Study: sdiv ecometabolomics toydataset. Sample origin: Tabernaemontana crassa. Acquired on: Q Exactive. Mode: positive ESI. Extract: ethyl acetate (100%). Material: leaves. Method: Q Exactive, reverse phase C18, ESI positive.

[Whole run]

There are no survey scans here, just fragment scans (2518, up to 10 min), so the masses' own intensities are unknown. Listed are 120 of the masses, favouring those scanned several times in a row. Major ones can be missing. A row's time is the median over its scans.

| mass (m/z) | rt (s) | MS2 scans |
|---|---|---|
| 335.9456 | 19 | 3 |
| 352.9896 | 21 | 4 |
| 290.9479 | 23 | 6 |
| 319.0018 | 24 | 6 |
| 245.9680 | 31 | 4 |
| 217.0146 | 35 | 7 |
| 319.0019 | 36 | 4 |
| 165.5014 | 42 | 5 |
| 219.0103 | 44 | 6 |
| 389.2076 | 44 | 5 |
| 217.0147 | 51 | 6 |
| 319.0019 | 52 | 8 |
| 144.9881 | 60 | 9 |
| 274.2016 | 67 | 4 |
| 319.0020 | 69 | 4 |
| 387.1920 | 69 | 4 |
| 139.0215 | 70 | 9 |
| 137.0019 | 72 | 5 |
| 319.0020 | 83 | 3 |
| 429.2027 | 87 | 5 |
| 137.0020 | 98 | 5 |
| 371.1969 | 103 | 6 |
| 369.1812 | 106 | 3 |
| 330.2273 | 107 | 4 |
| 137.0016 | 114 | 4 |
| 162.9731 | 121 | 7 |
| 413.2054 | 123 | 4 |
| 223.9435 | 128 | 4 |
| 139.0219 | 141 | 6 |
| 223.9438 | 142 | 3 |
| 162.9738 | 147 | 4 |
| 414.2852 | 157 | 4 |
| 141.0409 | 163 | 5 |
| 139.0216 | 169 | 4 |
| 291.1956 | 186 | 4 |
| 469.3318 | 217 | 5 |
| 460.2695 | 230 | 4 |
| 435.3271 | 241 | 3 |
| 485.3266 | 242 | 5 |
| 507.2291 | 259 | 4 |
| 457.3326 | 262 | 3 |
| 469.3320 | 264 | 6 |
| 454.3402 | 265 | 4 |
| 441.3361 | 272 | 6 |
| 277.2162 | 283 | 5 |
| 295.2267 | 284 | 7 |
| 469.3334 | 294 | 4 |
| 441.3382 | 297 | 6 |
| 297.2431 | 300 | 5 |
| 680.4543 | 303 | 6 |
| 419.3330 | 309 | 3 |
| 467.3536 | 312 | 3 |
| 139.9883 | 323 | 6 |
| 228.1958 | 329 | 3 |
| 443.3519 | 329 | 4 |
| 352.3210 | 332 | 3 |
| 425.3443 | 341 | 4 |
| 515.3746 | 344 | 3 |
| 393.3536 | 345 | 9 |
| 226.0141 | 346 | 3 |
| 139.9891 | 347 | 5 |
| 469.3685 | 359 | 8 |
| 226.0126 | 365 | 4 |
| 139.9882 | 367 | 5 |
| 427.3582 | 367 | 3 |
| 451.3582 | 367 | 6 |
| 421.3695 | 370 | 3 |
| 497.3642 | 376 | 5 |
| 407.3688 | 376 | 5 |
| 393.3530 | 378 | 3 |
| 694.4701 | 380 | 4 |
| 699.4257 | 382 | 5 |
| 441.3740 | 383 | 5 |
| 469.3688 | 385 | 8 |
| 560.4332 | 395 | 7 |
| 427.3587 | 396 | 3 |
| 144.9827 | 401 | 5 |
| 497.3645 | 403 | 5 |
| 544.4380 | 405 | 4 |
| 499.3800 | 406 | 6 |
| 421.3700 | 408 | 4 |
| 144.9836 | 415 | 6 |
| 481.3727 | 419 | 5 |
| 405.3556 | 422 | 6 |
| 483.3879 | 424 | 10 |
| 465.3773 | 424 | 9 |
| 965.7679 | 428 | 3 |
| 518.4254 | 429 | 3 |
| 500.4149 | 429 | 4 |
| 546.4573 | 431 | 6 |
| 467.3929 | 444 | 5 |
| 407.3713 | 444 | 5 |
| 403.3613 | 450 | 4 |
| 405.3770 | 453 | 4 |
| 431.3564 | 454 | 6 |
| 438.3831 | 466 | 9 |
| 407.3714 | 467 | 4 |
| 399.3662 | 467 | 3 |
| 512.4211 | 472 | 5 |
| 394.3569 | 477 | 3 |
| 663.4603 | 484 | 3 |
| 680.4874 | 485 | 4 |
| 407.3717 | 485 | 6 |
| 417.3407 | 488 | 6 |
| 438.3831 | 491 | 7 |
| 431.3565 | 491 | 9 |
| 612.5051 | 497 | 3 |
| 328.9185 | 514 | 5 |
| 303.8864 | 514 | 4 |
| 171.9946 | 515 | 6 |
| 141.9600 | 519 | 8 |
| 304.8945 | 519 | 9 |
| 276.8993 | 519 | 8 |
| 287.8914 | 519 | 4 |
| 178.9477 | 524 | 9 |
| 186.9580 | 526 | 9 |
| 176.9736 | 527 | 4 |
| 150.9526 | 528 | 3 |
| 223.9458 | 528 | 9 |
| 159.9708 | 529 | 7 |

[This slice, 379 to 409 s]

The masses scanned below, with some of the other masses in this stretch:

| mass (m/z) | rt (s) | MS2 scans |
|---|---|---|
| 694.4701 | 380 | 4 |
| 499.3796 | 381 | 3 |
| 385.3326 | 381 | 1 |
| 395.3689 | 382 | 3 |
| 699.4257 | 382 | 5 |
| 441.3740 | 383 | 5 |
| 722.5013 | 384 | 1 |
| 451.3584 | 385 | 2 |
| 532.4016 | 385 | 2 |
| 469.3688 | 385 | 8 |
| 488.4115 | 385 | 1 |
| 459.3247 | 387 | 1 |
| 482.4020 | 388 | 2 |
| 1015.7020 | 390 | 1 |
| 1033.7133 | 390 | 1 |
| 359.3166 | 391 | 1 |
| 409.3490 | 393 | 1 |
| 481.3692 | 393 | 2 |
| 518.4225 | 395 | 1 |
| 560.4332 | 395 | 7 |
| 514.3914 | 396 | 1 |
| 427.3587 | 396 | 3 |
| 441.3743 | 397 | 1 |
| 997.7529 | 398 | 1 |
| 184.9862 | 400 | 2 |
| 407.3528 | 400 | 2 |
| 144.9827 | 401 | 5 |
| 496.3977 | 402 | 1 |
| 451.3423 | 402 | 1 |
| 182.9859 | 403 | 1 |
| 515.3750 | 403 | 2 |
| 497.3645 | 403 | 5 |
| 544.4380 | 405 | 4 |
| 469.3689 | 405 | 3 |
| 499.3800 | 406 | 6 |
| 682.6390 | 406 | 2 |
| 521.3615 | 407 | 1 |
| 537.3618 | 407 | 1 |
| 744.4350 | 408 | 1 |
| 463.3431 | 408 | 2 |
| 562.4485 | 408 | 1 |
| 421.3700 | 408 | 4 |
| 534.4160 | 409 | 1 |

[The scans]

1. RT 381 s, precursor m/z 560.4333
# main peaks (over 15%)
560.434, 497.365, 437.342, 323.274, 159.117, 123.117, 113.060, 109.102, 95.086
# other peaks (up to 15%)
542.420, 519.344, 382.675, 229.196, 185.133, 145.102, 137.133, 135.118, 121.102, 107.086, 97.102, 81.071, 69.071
C34H58NO5+; most likely C34H54O5 as [M+NH4]+. No structure assigned. (p = 0.82).
Assigned peaks:
  560.434: C34H58NO5+ (precursor)
  542.420: C34H56NO4+ (H2O lost)
  497.365: C32H49O4+
  323.274: C24H35+
  229.196: C17H25+
  185.133: C14H17+
  159.117: C12H15+
  145.102: C11H13+
  137.133: C10H17+
  135.118: C10H15+
  123.117: C9H15+
  113.060: C6H9O2+
  109.102: C8H13+
  107.086: C8H11+
  97.102: C7H13+
  95.086: C7H11+
  81.071: C6H9+
  69.071: C5H9+

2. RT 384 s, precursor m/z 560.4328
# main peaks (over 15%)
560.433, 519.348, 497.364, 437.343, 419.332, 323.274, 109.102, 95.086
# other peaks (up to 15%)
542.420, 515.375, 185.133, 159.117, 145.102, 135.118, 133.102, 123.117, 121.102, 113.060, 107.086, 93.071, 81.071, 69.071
C34H58NO5+; most likely C34H54O5 as [M+NH4]+. No structure assigned. (p = 0.82).
Assigned peaks:
  560.433: C34H58NO5+ (precursor)
  542.420: C34H56NO4+ (H2O lost)
  515.375: C32H51O5+ (C2H7N lost)
  497.364: C32H49O4+
  323.274: C24H35+
  185.133: C14H17+
  159.117: C12H15+
  145.102: C11H13+
  135.118: C10H15+
  133.102: C10H13+
  123.117: C9H15+
  113.060: C6H9O2+
  109.102: C8H13+
  107.086: C8H11+
  95.086: C7H11+
  93.071: C7H9+
  81.071: C6H9+
  69.071: C5H9+

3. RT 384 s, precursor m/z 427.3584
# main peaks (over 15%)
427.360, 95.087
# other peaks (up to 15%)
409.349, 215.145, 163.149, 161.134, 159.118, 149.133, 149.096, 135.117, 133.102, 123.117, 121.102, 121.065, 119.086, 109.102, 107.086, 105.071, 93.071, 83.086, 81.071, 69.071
C29H47O2+; most likely C29H46O2 as [M+H]+. No structure assigned. (p = 0.85). Class: Prenol lipids.
Assigned peaks:
  427.360: C29H47O2+ (precursor)
  409.349: C29H45O+ (H2O lost)
  215.145: C15H19O+
  163.149: C12H19+
  161.134: C12H17+
  159.118: C12H15+
  149.133: C11H17+
  149.096: C10H13O+
  135.117: C10H15+
  133.102: C10H13+
  123.117: C9H15+
  121.065: C8H9O+
  119.086: C9H11+
  109.102: C8H13+
  107.086: C8H11+
  105.071: C8H9+
  95.087: C7H11+
  93.071: C7H9+
  83.086: C6H11+
  81.071: C6H9+
  69.071: C5H9+
Possible structures for C29H46O2 [M+H]+ (probability):
  CC(C)CCCC(C)C1CCC2C3C(=O)C=C4C(C)(C)C(=O)CCC4(C)C3CCC12C: 25%
  CC1C(=O)CCC2C1(C)CC(=O)C1C3(C)CC4(C)CCC(C)(C)CC4CC3CCC21C: 10%
  CC1(C)CCC2(C)CCC3C(=CC(=O)C4C3(C)CCC3C(C)(C)C(O)CCC34C)C2C1: 8%
  CC1(C)CCCC2(C)C1CCC1(C)C3CCC4C5CCC4(C(=O)OC5(C)C)C3CCC12: 3%
  something else: 54%

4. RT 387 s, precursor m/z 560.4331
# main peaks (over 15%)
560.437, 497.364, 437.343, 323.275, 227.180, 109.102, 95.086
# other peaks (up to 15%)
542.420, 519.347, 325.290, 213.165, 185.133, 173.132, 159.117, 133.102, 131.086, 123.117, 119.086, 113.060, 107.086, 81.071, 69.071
C34H58NO5+; most likely C34H54O5 as [M+NH4]+. No structure assigned. (p = 0.82).
Assigned peaks:
  560.437: C34H58NO5+ (precursor)
  542.420: C34H56NO4+ (H2O lost)
  497.364: C32H49O4+
  325.290: C24H37+
  323.275: C24H35+
  227.180: C17H23+
  213.165: C16H21+
  185.133: C14H17+
  173.132: C13H17+
  159.117: C12H15+
  133.102: C10H13+
  131.086: C10H11+
  123.117: C9H15+
  119.086: C9H11+
  113.060: C6H9O2+
  109.102: C8H13+
  107.086: C8H11+
  95.086: C7H11+
  81.071: C6H9+
  69.071: C5H9+

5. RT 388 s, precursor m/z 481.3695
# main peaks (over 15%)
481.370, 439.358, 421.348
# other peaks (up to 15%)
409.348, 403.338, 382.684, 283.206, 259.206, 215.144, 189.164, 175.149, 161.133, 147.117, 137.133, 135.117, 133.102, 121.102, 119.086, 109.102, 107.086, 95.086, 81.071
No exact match. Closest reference: 4,5,9,9,13,20,20-heptamethyl-24-oxahexacyclo[17.3.2.0<1,18>.0<4,17>.0<5,14>.0< 8,13>]tetracos-10-yl acetate, CC(=O)OC1CCC2(C)C(CCC3(C)C2CCC2C4C5OCC4(CCC5(C)C)CCC23C)C1(C)C ([M+H-H2O]+ 467.3884), shifted by +13.9793 (+O -H2). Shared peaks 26, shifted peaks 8. Ion formula C32H49O3+. The formula is firmer than the structure.
Assigned peaks:
  481.370: C32H49O3+ (precursor)
  421.348: C30H45O+ (C2H4O2 lost)
  283.206: C20H27O+
  259.206: C18H27O+
  215.144: C15H19O+
  189.164: C14H21+
  175.149: C13H19+
  161.133: C12H17+
  147.117: C11H15+
  137.133: C10H17+
  135.117: C10H15+
  133.102: C10H13+
  119.086: C9H11+
  109.102: C8H13+
  107.086: C8H11+
  95.086: C7H11+
  81.071: C6H9+

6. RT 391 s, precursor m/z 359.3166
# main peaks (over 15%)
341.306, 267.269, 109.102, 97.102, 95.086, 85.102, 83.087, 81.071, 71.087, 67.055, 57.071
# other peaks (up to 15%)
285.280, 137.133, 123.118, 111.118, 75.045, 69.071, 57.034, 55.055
MG 18:0, C21H42O4, [M+H]+ (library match). Compound class: monoacylglycerol.
Assigned peaks:
  341.306: C21H41O3+ (H2O lost)
  285.280: C18H37O2+ (C3H6O2 lost)
  267.269: C18H35O+ (C3H8O3 lost)
  137.133: C10H17+
  123.118: C9H15+
  111.118: C8H15+
  109.102: C8H13+
  97.102: C7H13+
  95.086: C7H11+
  85.102: C6H13+
  83.087: C6H11+
  81.071: C6H9+
  75.045: C3H7O2+
  71.087: C5H11+
  69.071: C5H9+
  67.055: C5H7+
  57.071: C4H9+
  57.034: C3H5O+
  55.055: C4H7+

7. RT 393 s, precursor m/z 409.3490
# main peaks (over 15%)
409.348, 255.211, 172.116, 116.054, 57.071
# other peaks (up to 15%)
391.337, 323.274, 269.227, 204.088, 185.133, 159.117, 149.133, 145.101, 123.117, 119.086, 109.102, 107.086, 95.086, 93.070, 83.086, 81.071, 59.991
The ion is C29H45O+. A better scan would help confirm this. (p = 0.93).
Assigned peaks:
  409.348: C29H45O+ (precursor)
  391.337: C29H43+ (H2O lost)
  323.274: C24H35+ (C5H10O lost)
  269.227: C20H29+
  255.211: C19H27+
  185.133: C14H17+
  159.117: C12H15+
  149.133: C11H17+
  145.101: C11H13+
  123.117: C9H15+
  119.086: C9H11+
  109.102: C8H13+
  107.086: C8H11+
  95.086: C7H11+
  93.070: C7H9+
  83.086: C6H11+
  81.071: C6H9+
  57.071: C4H9+

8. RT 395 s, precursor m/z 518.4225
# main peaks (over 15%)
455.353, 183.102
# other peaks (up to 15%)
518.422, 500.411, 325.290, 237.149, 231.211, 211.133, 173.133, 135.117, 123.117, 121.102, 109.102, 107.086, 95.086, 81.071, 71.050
The ion is C32H56NO4+. (p = 0.90).
Assigned peaks:
  518.422: C32H56NO4+ (precursor)
  500.411: C32H54NO3+ (H2O lost)
  455.353: C30H47O3+
  325.290: C24H37+
  237.149: C14H21O3+
  231.211: C17H27+
  211.133: C12H19O3+
  183.102: C10H15O3+
  173.133: C13H17+
  135.117: C10H15+
  123.117: C9H15+
  109.102: C8H13+
  107.086: C8H11+
  95.086: C7H11+
  81.071: C6H9+
  71.050: C4H7O+

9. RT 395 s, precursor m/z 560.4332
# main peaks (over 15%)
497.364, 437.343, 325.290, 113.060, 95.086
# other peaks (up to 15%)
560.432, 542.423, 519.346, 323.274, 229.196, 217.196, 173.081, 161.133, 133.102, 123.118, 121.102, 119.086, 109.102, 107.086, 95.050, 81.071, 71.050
Ion formula probably C34H58NO5+. (p = 0.70).
Assigned peaks:
  560.432: C34H58NO5+ (precursor)
  542.423: C34H56NO4+ (H2O lost)
  497.364: C32H49O4+
  325.290: C24H37+
  323.274: C24H35+
  229.196: C17H25+
  217.196: C16H25+
  173.081: C8H13O4+
  161.133: C12H17+
  133.102: C10H13+
  123.118: C9H15+
  119.086: C9H11+
  113.060: C6H9O2+
  109.102: C8H13+
  107.086: C8H11+
  95.086: C7H11+
  95.050: C6H7O+
  81.071: C6H9+
  71.050: C4H7O+

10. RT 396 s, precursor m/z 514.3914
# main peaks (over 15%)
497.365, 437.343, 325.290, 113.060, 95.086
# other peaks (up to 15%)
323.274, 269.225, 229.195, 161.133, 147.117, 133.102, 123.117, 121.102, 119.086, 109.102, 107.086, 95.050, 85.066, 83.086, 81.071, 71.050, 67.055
Ion formula probably C32H52NO4+. (p = 0.88).
Assigned peaks:
  497.365: C32H49O4+ (NH3 lost)
  437.343: C30H45O2+ (C2H7NO2 lost)
  325.290: C24H37+
  323.274: C24H35+
  269.225: C20H29+
  229.195: C17H25+
  161.133: C12H17+
  147.117: C11H15+
  133.102: C10H13+
  123.117: C9H15+
  119.086: C9H11+
  113.060: C6H9O2+
  109.102: C8H13+
  107.086: C8H11+
  95.086: C7H11+
  95.050: C6H7O+
  85.066: C5H9O+
  83.086: C6H11+
  81.071: C6H9+
  71.050: C4H7O+
  67.055: C5H7+

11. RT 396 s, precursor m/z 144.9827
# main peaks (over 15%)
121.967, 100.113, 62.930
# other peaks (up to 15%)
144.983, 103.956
Likely inorganic or metal-containing ion. A better scan would help confirm this. (p = 0.63)

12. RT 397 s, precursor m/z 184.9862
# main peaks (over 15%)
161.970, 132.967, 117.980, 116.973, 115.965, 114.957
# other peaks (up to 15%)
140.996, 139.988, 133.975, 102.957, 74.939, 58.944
Likely inorganic or metal-containing ion. (p = 0.80)

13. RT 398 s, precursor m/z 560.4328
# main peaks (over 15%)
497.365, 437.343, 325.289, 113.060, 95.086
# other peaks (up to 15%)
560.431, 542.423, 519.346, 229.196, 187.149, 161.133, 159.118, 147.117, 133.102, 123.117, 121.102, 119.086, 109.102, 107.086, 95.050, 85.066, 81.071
Ion formula probably C34H58NO5+. (p = 0.70).
Assigned peaks:
  560.431: C34H58NO5+ (precursor)
  542.423: C34H56NO4+ (H2O lost)
  497.365: C32H49O4+
  325.289: C24H37+
  229.196: C17H25+
  187.149: C14H19+
  161.133: C12H17+
  159.118: C12H15+
  147.117: C11H15+
  133.102: C10H13+
  123.117: C9H15+
  119.086: C9H11+
  113.060: C6H9O2+
  109.102: C8H13+
  107.086: C8H11+
  95.086: C7H11+
  95.050: C6H7O+
  85.066: C5H9O+
  81.071: C6H9+

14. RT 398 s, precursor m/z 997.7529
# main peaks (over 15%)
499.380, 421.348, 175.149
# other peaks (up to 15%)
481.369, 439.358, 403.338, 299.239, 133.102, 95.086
Ion formula probably C64H101O8+. (p = 0.85).
Assigned peaks:
  499.380: C32H51O4+
  481.369: C32H49O3+
  439.358: C30H47O2+
  421.348: C30H45O+
  403.338: C30H43+
  299.239: C21H31O+
  175.149: C13H19+
  133.102: C10H13+
  95.086: C7H11+

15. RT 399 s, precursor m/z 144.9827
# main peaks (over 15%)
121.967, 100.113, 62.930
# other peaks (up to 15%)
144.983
Likely inorganic or metal-containing ion. A better scan would help confirm this. (p = 0.60)

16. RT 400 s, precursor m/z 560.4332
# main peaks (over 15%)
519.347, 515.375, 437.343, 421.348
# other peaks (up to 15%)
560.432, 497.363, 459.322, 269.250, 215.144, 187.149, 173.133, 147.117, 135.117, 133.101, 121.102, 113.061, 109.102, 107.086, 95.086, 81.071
The ion is C34H58NO5+. A better scan would help confirm this. Some main peaks are unassigned, so the spectrum may be mixed.

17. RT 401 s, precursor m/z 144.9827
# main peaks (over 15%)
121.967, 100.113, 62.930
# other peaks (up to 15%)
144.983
Likely inorganic or metal-containing ion. A better scan would help confirm this. (p = 0.63)

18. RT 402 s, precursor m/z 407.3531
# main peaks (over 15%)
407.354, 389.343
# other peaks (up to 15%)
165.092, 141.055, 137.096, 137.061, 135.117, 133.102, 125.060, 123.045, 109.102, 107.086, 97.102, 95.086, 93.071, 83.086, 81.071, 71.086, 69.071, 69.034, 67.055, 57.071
The ion is C26H47O3+. (p = 0.99).
Assigned peaks:
  407.354: C26H47O3+ (precursor)
  389.343: C26H45O2+ (H2O lost)
  165.092: C10H13O2+
  141.055: C7H9O3+
  137.096: C9H13O+
  137.061: C8H9O2+
  135.117: C10H15+
  133.102: C10H13+
  125.060: C7H9O2+
  123.045: C7H7O2+
  109.102: C8H13+
  107.086: C8H11+
  97.102: C7H13+
  95.086: C7H11+
  93.071: C7H9+
  83.086: C6H11+
  81.071: C6H9+
  71.086: C5H11+
  69.071: C5H9+
  69.034: C4H5O+
  67.055: C5H7+
  57.071: C4H9+

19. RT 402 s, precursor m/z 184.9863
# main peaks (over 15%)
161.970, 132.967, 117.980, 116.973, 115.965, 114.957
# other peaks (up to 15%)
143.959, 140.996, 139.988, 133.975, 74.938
Likely inorganic or metal-containing ion. (p = 0.80)

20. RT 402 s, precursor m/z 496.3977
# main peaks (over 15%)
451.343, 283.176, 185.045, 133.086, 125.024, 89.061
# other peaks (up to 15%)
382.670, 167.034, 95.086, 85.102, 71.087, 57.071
Losses from the precursor: C2H7N to 451.343. Low-mass fragments fit 95.086 C7H11+, 89.061 C4H9O2+, 71.087 C5H11+, 57.071 C4H9+. Commonly read as 89.061 (polyethylene glycol unit), though other structures fit. No formula scored well. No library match.

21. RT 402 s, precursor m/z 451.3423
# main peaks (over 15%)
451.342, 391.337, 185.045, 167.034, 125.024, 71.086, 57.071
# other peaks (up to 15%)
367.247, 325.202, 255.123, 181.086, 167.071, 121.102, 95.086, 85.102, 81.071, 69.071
Ion formula probably C27H47O5+. (p = 0.56).
Assigned peaks:
  451.342: C27H47O5+ (precursor)
  367.247: C21H35O5+ (C6H12 lost)
  325.202: C18H29O5+
  255.123: C13H19O5+
  185.045: C8H9O5+
  181.086: C10H13O3+
  167.071: C9H11O3+
  167.034: C8H7O4+
  125.024: C6H5O3+
  95.086: C7H11+
  85.102: C6H13+
  81.071: C6H9+
  71.086: C5H11+
  69.071: C5H9+
  57.071: C4H9+

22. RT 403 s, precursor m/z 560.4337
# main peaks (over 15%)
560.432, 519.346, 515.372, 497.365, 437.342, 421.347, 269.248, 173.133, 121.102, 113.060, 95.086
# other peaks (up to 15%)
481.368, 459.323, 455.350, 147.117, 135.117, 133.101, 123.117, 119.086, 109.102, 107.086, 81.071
C34H58NO5+; most likely C34H54O5 as [M+NH4]+. No structure assigned. A better scan would help confirm this. (p = 0.76).
Assigned peaks:
  560.432: C34H58NO5+ (precursor)
  515.372: C32H51O5+ (C2H7N lost)
  497.365: C32H49O4+
  481.368: C32H49O3+
  455.350: C30H47O3+
  269.248: C17H33O2+
  173.133: C13H17+
  147.117: C11H15+
  135.117: C10H15+
  133.101: C10H13+
  123.117: C9H15+
  119.086: C9H11+
  113.060: C6H9O2+
  109.102: C8H13+
  107.086: C8H11+
  95.086: C7H11+
  81.071: C6H9+

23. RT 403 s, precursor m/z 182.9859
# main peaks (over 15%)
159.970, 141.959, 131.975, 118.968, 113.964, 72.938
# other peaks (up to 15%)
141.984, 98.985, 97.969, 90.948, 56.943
Likely inorganic or metal-containing ion. (p = 0.80)

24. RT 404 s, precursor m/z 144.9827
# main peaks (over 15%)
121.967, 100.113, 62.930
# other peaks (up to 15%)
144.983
Likely inorganic or metal-containing ion. A better scan would help confirm this. (p = 0.73)

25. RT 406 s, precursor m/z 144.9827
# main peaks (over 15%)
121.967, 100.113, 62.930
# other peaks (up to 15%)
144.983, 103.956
Likely inorganic or metal-containing ion. A better scan would help confirm this. (p = 0.60)

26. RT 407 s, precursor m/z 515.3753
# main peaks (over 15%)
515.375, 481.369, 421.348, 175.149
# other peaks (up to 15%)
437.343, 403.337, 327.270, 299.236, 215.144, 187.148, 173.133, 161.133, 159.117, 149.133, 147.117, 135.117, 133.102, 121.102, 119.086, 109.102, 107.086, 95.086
C32H51O5+; most likely C32H50O5 as [M+H]+. No structure assigned. (p = 0.94).
Assigned peaks:
  515.375: C32H51O5+ (precursor)
  437.343: C30H45O2+ (C2H6O3 lost)
  421.348: C30H45O+ (C2H6O4 lost)
  403.337: C30H43+
  327.270: C23H35O+
  299.236: C21H31O+
  215.144: C15H19O+
  187.148: C14H19+
  175.149: C13H19+
  173.133: C13H17+
  161.133: C12H17+
  159.117: C12H15+
  149.133: C11H17+
  147.117: C11H15+
  135.117: C10H15+
  133.102: C10H13+
  119.086: C9H11+
  109.102: C8H13+
  107.086: C8H11+
  95.086: C7H11+
Possible structures for C32H50O5 [M+H]+ (probability):
  CC(=O)OC1CCC2(C)C(CCC3(C)C2C(=O)C=C2C3(C)CCC3(C)CCC(C)(C)CC23OO)C1(C)C: 10%
  something else: 90%

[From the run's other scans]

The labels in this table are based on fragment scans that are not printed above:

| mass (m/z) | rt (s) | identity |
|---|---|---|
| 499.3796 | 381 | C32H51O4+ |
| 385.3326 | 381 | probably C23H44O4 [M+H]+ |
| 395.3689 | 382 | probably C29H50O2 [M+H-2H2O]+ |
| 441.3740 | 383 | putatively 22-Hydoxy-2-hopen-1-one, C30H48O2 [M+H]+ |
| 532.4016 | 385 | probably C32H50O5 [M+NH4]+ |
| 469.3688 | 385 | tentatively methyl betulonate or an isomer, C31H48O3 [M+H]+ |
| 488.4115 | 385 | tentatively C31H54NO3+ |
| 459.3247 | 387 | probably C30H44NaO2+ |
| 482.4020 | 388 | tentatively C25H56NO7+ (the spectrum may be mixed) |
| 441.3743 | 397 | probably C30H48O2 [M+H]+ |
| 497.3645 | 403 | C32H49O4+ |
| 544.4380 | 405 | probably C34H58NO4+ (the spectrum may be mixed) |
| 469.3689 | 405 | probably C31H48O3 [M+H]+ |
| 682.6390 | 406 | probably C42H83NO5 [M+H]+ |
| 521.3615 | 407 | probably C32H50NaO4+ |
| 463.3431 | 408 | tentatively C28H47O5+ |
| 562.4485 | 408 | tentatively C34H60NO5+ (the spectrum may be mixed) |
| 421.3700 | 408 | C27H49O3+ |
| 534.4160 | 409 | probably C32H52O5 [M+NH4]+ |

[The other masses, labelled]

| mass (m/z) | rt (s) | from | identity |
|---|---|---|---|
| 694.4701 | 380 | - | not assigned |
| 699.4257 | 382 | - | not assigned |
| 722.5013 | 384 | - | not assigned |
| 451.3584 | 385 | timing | probably [M+H-H2O]+ of the molecule that gives 469.3688 (tentatively methyl betulonate or an isomer) |
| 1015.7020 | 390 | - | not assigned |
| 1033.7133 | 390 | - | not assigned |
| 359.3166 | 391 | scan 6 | putatively MG 18:0, C21H42O4 [M+H]+ |
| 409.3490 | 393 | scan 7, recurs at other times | probably C29H45O+ (perhaps background, or a peak's tail) |
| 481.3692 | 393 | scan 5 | C32H49O3+ |
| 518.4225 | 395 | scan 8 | C32H56NO4+ |
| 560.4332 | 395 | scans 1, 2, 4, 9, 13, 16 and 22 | probably C34H54O5 [M+NH4]+ |
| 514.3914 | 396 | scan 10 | tentatively C32H52NO4+ |
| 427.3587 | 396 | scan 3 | probably C29H46O2 [M+H]+ |
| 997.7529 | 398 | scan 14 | tentatively C64H101O8+ |
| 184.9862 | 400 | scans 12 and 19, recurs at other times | probably an inorganic or metal-containing ion (perhaps background, or a peak's tail) |
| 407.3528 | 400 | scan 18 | C26H47O3+ |
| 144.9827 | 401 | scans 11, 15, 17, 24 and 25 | probably an inorganic or metal-containing ion |
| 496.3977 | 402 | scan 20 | not assigned |
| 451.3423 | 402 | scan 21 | tentatively C27H47O5+ |
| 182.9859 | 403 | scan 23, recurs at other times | probably an inorganic or metal-containing ion (perhaps background, or a peak's tail) |
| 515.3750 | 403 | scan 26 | probably C32H50O5 [M+H]+ |
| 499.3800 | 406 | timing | probably [M+H-H2O]+ of the molecule that gives 534.4160 (C32H52O5) |
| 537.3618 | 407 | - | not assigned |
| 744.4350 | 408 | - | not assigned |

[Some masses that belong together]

- At 385 s, 2 masses probably come from one molecule, tentatively methyl betulonate or an isomer (C31H48O3): 469.3688 [M+H]+ and 451.3584 [M+H-H2O]+.
- At 409 s, 2 masses probably come from one molecule, C32H52O5: 534.4160 [M+NH4]+ and 499.3800 [M+H-H2O]+.